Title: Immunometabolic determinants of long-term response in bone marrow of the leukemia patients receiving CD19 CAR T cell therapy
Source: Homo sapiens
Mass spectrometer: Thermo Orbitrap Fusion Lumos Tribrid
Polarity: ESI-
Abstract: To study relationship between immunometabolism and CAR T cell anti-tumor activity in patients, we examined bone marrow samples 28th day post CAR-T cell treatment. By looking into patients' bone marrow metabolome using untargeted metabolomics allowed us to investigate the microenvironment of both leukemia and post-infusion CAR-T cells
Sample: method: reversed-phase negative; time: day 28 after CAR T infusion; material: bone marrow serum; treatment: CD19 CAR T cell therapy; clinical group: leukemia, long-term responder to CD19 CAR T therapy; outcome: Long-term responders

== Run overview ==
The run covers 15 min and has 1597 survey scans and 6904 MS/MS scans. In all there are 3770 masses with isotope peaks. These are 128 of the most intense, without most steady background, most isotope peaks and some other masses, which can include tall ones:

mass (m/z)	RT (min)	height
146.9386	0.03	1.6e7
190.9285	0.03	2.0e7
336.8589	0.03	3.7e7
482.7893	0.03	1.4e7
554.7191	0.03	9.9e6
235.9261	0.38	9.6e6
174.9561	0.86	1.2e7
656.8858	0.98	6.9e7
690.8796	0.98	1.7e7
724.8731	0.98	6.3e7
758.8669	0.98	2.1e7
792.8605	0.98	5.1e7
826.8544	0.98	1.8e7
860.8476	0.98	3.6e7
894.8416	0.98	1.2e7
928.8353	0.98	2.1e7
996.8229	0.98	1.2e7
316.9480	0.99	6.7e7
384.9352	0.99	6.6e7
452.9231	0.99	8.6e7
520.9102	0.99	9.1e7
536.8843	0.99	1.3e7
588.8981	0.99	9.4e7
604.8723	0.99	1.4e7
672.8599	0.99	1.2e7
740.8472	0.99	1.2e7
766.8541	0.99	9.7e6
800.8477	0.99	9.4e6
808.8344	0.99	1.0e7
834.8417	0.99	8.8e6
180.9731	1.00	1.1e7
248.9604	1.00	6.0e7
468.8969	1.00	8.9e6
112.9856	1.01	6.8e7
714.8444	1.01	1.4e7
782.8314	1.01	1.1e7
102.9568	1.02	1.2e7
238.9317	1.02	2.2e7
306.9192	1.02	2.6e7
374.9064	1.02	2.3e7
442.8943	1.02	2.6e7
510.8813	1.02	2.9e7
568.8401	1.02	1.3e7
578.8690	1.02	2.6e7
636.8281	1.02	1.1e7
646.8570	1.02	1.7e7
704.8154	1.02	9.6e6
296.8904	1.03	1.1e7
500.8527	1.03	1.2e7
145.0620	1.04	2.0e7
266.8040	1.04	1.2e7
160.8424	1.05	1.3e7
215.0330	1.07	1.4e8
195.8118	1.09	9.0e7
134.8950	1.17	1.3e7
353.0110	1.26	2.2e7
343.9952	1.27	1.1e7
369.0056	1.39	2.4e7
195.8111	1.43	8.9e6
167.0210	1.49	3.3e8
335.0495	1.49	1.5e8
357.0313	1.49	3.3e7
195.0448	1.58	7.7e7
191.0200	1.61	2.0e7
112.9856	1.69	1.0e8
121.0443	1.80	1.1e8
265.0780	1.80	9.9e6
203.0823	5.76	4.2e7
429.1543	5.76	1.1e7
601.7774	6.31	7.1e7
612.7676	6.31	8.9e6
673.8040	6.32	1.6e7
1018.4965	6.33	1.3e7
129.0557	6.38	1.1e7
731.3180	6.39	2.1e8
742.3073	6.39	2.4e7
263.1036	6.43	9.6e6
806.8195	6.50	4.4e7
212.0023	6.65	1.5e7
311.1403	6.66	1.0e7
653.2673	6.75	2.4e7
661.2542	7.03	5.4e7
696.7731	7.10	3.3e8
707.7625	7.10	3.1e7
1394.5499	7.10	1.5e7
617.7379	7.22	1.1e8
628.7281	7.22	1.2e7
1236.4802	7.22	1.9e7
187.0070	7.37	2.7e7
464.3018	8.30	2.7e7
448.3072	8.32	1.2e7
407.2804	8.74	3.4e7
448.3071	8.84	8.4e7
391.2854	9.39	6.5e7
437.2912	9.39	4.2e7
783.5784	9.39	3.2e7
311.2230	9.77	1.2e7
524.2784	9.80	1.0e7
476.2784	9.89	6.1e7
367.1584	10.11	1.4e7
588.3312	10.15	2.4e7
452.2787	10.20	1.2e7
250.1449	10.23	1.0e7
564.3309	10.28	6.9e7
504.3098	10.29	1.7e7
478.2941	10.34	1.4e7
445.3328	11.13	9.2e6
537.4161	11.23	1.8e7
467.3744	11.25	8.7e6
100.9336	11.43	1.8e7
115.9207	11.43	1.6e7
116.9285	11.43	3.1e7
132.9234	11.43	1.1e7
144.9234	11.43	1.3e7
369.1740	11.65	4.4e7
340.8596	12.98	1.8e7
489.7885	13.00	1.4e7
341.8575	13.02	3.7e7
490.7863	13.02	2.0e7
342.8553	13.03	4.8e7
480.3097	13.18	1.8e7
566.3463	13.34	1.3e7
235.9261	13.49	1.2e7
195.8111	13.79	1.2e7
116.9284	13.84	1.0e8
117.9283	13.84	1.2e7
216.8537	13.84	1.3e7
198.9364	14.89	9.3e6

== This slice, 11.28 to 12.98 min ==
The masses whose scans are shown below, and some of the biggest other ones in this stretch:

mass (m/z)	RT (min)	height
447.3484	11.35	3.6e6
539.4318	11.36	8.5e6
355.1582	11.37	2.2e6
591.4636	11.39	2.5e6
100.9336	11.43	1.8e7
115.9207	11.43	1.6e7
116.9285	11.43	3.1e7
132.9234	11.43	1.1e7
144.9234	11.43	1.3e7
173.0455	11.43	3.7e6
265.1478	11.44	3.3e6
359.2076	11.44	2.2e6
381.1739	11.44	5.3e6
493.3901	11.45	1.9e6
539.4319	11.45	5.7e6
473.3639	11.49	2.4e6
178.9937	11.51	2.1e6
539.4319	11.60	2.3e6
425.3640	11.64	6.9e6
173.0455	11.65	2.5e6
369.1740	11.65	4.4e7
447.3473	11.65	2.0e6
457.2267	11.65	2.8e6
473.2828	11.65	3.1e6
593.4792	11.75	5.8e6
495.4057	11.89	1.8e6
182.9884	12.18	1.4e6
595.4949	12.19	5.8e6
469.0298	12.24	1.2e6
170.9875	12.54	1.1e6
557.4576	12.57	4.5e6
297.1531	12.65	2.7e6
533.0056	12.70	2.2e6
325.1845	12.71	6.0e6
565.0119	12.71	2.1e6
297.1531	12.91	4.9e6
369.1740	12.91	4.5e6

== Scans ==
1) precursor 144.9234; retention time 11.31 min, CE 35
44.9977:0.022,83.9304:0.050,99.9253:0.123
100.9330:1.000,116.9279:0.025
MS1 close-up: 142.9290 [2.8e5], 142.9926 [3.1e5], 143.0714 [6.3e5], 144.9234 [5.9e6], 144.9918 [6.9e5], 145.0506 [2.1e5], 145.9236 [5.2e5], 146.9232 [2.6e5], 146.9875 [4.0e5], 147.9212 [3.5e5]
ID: Reads as inorganic or metal-containing ion.

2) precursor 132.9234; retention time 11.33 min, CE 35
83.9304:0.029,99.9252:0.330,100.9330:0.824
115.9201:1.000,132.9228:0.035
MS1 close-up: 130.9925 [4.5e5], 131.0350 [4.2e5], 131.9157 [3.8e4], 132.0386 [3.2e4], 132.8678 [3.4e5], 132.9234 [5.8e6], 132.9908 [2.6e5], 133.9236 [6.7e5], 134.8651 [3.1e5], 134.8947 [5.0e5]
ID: Reads as inorganic or metal-containing ion.

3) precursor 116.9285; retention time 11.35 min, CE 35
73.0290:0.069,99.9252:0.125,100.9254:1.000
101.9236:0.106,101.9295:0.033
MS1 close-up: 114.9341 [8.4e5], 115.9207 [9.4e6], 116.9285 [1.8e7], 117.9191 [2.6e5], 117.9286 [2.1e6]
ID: Reads as inorganic or metal-containing ion.

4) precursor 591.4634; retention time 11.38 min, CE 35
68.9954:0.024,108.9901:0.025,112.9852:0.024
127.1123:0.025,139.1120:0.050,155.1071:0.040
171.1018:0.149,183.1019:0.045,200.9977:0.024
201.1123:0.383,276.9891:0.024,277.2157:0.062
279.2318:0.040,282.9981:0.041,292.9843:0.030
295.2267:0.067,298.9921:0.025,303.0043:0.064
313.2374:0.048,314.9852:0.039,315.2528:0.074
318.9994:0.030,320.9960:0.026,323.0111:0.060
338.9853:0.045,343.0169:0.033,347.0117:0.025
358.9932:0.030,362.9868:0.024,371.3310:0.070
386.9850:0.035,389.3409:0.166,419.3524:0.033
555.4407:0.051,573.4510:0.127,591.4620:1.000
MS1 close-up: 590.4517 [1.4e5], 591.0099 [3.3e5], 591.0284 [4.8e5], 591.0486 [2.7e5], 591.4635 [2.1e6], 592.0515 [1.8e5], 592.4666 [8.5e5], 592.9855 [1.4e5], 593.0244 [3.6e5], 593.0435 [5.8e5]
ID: Ion formula C36H63O6-; adduct and structure open. Likely class: Fatty Acyls.
Fragment ions:
  127.1123 = C8H15O-
  139.1120 = C9H15O-
  155.1071 = C9H15O2-
  171.1018 = C9H15O3-
  183.1019 = C10H15O3-
  201.1123 = C10H17O4-
  277.2157 = C18H29O2-
  279.2318 = C18H31O2-
  295.2267 = C18H31O3-
  313.2374 = C18H33O4-
  315.2528 = C18H35O4-
  371.3310 = C26H43O-
  389.3409 = C26H45O2-
  573.4510 = C36H61O5- (loss of H2O)
  591.4620 = precursor

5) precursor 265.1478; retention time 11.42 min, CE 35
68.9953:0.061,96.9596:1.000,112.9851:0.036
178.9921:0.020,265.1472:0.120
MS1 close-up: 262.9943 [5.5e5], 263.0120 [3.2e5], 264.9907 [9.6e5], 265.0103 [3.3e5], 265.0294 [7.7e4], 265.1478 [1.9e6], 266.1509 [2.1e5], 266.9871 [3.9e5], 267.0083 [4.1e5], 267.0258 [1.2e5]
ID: [M-H]- of C12H26O4S: Dodecyl sulfate, CCCCCCCCCCCCOS(=O)(=O)O, or an isomer much like it.
Fragment ions:
  96.9596 = HO4S- (loss of C12H24)
  265.1472 = precursor

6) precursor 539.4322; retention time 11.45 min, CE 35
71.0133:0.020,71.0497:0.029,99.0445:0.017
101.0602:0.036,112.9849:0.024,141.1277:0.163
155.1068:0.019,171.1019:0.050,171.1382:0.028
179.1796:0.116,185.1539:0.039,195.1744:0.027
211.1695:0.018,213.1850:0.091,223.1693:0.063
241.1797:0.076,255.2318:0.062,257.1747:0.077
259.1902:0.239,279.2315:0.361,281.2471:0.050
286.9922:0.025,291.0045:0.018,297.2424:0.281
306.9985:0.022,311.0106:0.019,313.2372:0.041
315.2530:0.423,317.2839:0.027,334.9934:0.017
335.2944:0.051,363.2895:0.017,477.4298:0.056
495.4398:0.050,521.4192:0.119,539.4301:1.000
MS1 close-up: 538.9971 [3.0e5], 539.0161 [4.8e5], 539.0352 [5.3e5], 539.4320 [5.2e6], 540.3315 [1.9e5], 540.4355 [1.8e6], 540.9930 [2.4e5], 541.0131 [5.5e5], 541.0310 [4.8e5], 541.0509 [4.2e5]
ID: Ion C32H59O6-, likely [M-H]- of C32H60O6; structure open.
Fragment ions:
  71.0133 = C3H3O2-
  71.0497 = C4H7O-
  99.0445 = C5H7O2-
  101.0602 = C5H9O2-
  141.1277 = C9H17O-
  155.1068 = C9H15O2-
  171.1019 = C9H15O3-
  171.1382 = C10H19O2-
  179.1796 = C13H23-
  185.1539 = C11H21O2-
  195.1744 = C13H23O-
  211.1695 = C13H23O2-
  213.1850 = C13H25O2-
  223.1693 = C14H23O2-
  241.1797 = C14H25O3-
  255.2318 = C16H31O2-
  257.1747 = C14H25O4-
  259.1902 = C14H27O4-
  279.2315 = C18H31O2-
  281.2471 = C18H33O2-
  297.2424 = C18H33O3-
  313.2372 = C18H33O4-
  315.2530 = C18H35O4-
  317.2839 = C22H37O-
  335.2944 = C22H39O2-
  363.2895 = C23H39O3- (loss of C9H20O3)
  477.4298 = C31H57O3- (loss of CH2O3)
  495.4398 = C31H59O4- (loss of CO2)
  521.4192 = C32H57O5- (loss of H2O)
  539.4301 = precursor

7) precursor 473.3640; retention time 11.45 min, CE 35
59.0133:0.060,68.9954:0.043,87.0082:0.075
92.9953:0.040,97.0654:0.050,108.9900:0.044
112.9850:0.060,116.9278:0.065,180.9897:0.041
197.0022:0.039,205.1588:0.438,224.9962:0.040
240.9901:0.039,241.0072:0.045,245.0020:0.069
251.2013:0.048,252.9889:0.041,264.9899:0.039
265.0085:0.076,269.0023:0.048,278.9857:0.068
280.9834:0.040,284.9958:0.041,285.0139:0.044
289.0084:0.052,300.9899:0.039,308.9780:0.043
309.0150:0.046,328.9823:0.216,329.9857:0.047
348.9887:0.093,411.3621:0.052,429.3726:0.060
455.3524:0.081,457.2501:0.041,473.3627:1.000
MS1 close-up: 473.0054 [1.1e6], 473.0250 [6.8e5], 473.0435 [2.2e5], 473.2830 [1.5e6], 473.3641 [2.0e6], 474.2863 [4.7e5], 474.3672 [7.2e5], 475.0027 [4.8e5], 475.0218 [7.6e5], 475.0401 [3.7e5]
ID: Best ion formula, uncertain: C30H49O4-. The spectrum may be mixed.

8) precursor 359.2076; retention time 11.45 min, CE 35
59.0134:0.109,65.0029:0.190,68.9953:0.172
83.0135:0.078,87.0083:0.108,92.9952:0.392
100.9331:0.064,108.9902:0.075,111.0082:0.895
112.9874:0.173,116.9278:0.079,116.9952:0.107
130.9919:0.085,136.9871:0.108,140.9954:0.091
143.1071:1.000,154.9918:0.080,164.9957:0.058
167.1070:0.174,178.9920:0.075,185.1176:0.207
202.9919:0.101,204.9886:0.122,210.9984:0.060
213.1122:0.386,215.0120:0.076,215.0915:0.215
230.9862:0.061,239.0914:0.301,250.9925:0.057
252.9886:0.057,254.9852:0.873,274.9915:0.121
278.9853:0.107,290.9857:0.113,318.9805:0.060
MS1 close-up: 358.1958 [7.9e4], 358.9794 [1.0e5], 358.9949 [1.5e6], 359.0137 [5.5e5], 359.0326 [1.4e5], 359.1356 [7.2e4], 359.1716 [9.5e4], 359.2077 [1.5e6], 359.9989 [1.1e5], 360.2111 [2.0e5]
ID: Ion C18H31O7-, likely [M-H]- of C18H32O7; structure open.
Chance of each structure for C18H32O7 [M-H]-:
  CCCCCCOC(=O)CC(O)(CC(=O)OCCCCCC)C(=O)O: 44%
  5-hexoxy-3-hexoxycarbonyl-3-hydroxy-5-oxopentanoic acid, CCCCCCOC(=O)CC(O)(CC(=O)O)C(=O)OCCCCCC: 5%
  none of these: 51%
Fragment ions:
  59.0134 = C2H3O2-
  65.0029 = C4HO-
  83.0135 = C4H3O2-
  87.0083 = C3H3O3-
  111.0082 = C5H3O3-
  112.9874 = C4HO4-
  143.1071 = C8H15O2-
  167.1070 = C10H15O2- (loss of C8H16O5)
  185.1176 = C10H17O3- (loss of C8H14O4)
  213.1122 = C11H17O4- (loss of C7H14O3)
  215.0915 = C10H15O5- (loss of C8H16O2)

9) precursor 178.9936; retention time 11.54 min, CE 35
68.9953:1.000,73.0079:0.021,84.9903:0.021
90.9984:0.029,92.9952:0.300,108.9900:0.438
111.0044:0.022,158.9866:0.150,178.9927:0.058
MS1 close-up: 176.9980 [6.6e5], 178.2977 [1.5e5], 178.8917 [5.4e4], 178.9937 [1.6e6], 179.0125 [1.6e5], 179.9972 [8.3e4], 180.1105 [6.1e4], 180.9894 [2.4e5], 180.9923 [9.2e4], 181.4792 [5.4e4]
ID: Ion formula C4HF6O-; adduct and structure open.
Fragment ions:
  68.9953 = CF3- (loss of C3HF3O)
  92.9952 = C3F3- (loss of CHF3O)
  108.9900 = C3F3O- (loss of CHF3)
  158.9866 = C4F5O- (loss of HF)
  178.9927 = precursor

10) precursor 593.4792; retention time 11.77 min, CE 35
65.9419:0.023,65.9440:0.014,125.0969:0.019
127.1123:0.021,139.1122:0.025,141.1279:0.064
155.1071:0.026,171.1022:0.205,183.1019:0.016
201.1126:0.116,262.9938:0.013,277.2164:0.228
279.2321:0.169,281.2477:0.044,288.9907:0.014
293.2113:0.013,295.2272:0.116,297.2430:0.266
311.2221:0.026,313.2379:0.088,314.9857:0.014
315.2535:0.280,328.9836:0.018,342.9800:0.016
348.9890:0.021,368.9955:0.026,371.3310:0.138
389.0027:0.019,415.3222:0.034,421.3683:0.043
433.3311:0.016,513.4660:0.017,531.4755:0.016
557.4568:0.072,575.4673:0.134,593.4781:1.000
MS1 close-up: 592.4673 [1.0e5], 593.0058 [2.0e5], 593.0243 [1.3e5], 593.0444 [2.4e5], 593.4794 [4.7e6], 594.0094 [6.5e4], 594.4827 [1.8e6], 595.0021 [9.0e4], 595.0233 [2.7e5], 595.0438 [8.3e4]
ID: Ion C36H65O6-, likely [M-H]- of C36H66O6; structure open.
Fragment ions:
  125.0969 = C8H13O-
  127.1123 = C8H15O-
  139.1122 = C9H15O-
  141.1279 = C9H17O-
  155.1071 = C9H15O2-
  171.1022 = C9H15O3-
  183.1019 = C10H15O3-
  201.1126 = C10H17O4-
  277.2164 = C18H29O2-
  279.2321 = C18H31O2-
  281.2477 = C18H33O2-
  293.2113 = C18H29O3-
  295.2272 = C18H31O3-
  311.2221 = C18H31O4-
  371.3310 = C26H43O-
  433.3311 = C27H45O4- (loss of C9H20O2)
  513.4660 = C35H61O2- (loss of CH4O4)
  531.4755 = C35H63O3- (loss of CH2O3)
  593.4781 = precursor

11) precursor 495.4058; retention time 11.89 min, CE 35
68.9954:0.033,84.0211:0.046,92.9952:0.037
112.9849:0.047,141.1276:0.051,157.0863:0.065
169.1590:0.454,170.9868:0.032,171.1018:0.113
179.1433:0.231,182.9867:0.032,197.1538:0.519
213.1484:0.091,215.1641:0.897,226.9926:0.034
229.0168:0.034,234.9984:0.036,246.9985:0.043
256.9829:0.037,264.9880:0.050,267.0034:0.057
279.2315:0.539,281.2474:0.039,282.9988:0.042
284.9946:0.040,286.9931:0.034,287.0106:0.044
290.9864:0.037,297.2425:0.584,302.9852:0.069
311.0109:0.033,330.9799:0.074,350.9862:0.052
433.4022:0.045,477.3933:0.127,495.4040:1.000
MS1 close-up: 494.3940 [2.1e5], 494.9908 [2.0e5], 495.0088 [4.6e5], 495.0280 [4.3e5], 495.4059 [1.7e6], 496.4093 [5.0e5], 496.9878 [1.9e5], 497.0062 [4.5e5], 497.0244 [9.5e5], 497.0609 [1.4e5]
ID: Ion formula C30H55O5-; adduct and structure open.
Fragment ions:
  141.1276 = C9H17O-
  157.0863 = C8H13O3-
  169.1590 = C11H21O-
  171.1018 = C9H15O3-
  179.1433 = C12H19O-
  197.1538 = C12H21O2-
  213.1484 = C12H21O3-
  215.1641 = C12H23O3-
  279.2315 = C18H31O2-
  281.2474 = C18H33O2-
  297.2425 = C18H33O3- (loss of C12H22O2)
  433.4022 = C29H53O2- (loss of CH2O3)
  477.3933 = C30H53O4- (loss of H2O)
  495.4040 = precursor

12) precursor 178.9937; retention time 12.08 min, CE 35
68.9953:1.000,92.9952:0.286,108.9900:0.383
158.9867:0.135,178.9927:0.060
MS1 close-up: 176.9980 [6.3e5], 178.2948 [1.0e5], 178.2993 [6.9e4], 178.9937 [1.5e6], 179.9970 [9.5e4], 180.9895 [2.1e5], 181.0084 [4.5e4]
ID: Ion formula C4HF6O-; adduct and structure open.
Fragment ions:
  68.9953 = CF3- (loss of C3HF3O)
  92.9952 = C3F3- (loss of CHF3O)
  108.9900 = C3F3O- (loss of CHF3)
  158.9867 = C4F5O- (loss of HF)
  178.9927 = precursor

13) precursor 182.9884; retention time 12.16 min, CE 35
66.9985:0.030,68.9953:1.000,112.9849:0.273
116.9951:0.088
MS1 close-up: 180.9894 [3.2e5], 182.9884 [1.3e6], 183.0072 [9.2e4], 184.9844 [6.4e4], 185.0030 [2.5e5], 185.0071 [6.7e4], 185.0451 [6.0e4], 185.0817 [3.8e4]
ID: Ion formula C3HF6O2-; adduct and structure open.
Fragment ions:
  68.9953 = CF3- (loss of C2HF3O2)
  112.9849 = C2F3O2- (loss of CHF3)

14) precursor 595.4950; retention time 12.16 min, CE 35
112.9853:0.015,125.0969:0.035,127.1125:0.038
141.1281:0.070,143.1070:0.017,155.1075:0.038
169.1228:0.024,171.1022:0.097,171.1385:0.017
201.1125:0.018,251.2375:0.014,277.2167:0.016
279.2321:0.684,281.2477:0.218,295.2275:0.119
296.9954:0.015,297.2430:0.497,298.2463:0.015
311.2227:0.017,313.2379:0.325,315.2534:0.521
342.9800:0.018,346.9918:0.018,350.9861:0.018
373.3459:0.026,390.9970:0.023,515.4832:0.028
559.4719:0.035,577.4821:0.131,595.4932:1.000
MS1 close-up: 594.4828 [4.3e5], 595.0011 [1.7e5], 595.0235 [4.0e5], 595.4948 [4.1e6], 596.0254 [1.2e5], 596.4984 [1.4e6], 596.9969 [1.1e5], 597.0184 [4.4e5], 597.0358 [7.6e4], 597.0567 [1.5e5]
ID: Ion formula C36H67O6-; adduct and structure open.
Fragment ions:
  125.0969 = C8H13O-
  127.1125 = C8H15O-
  141.1281 = C9H17O-
  155.1075 = C9H15O2-
  171.1022 = C9H15O3-
  279.2321 = C18H31O2-
  281.2477 = C18H33O2-
  297.2430 = C18H33O3-
  559.4719 = C36H63O4- (loss of 2 H2O)
  577.4821 = C36H65O5- (loss of H2O)
  595.4932 = precursor

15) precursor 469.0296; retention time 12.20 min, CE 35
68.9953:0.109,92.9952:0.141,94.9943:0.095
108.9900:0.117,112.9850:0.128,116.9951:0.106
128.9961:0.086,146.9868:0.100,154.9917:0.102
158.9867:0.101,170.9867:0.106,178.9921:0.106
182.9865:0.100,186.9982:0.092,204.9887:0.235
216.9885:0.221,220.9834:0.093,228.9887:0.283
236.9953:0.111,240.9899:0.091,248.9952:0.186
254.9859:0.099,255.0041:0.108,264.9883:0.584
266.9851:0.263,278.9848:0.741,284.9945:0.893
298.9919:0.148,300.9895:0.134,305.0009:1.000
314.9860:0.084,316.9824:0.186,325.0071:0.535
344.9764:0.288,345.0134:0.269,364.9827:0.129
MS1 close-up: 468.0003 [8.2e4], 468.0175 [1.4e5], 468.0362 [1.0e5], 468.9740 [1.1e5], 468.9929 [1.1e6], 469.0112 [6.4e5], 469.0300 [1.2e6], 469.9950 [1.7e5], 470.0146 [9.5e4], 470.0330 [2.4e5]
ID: Reads as metal adduct ion. The spectrum may be mixed.

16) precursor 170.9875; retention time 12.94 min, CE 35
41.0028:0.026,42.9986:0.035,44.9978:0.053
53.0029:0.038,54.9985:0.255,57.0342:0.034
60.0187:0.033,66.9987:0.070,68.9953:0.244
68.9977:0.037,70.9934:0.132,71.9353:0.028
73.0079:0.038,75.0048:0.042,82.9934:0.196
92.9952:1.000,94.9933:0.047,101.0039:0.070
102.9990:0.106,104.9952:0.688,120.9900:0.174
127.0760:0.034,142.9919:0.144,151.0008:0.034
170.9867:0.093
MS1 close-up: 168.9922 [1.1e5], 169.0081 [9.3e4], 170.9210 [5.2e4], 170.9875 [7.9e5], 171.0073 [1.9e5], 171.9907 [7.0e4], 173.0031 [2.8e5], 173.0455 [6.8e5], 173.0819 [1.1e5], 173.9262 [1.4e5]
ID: Best ion formula, uncertain: C5F5O-.
Fragment ions:
  54.9985 = C3F- (loss of C2F4O)
  66.9987 = C4F- (loss of CF4O)
  68.9953 = CF3- (loss of C4F2O)
  70.9934 = C3FO- (loss of C2F4)
  82.9934 = C4FO- (loss of CF4)
  92.9952 = C3F3- (loss of C2F2O)
  104.9952 = C4F3- (loss of CF2O)
  120.9900 = C4F3O- (loss of CF2)
  142.9919 = C4F5- (loss of CO)
  170.9867 = precursor

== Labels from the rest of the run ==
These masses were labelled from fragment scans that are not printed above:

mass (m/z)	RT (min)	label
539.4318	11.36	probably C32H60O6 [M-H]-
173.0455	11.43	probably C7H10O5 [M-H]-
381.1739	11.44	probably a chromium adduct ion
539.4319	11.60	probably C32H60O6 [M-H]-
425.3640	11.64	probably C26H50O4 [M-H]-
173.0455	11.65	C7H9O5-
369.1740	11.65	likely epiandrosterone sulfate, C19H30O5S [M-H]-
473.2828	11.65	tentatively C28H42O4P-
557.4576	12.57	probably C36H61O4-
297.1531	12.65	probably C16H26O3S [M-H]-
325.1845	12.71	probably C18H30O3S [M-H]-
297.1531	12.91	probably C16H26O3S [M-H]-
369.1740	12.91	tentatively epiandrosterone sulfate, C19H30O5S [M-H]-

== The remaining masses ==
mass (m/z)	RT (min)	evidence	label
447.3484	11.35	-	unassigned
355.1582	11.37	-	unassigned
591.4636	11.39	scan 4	C36H63O6-
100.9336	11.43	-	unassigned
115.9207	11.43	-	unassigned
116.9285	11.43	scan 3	probably an inorganic or metal-containing ion
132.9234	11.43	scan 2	probably an inorganic or metal-containing ion
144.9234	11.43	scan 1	probably an inorganic or metal-containing ion
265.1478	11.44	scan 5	Dodecyl sulfate or an isomer, C12H26O4S [M-H]-, usually a lab contaminant
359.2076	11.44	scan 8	probably C18H32O7 [M-H]-
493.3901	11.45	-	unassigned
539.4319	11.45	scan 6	probably C32H60O6 [M-H]-
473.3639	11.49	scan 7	tentatively C30H49O4- (the spectrum may be mixed)
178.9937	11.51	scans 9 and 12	C4HF6O-
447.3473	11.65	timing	probably [M+Na-2H]- of the molecule that gives 425.3640 (C26H50O4)
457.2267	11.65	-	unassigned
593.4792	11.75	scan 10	probably C36H66O6 [M-H]-
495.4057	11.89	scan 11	C30H55O5-
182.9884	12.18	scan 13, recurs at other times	C3HF6O2- (perhaps background, or a peak's tail)
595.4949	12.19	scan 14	C36H67O6-
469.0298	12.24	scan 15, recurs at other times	probably a metal adduct ion (perhaps background, or a peak's tail)
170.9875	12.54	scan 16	tentatively C5F5O-
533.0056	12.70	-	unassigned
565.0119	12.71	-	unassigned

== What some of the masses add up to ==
- At 11.64 min, 2 masses probably come from one molecule, C26H50O4: 425.3640 [M-H]- and 447.3473 [M+Na-2H]-.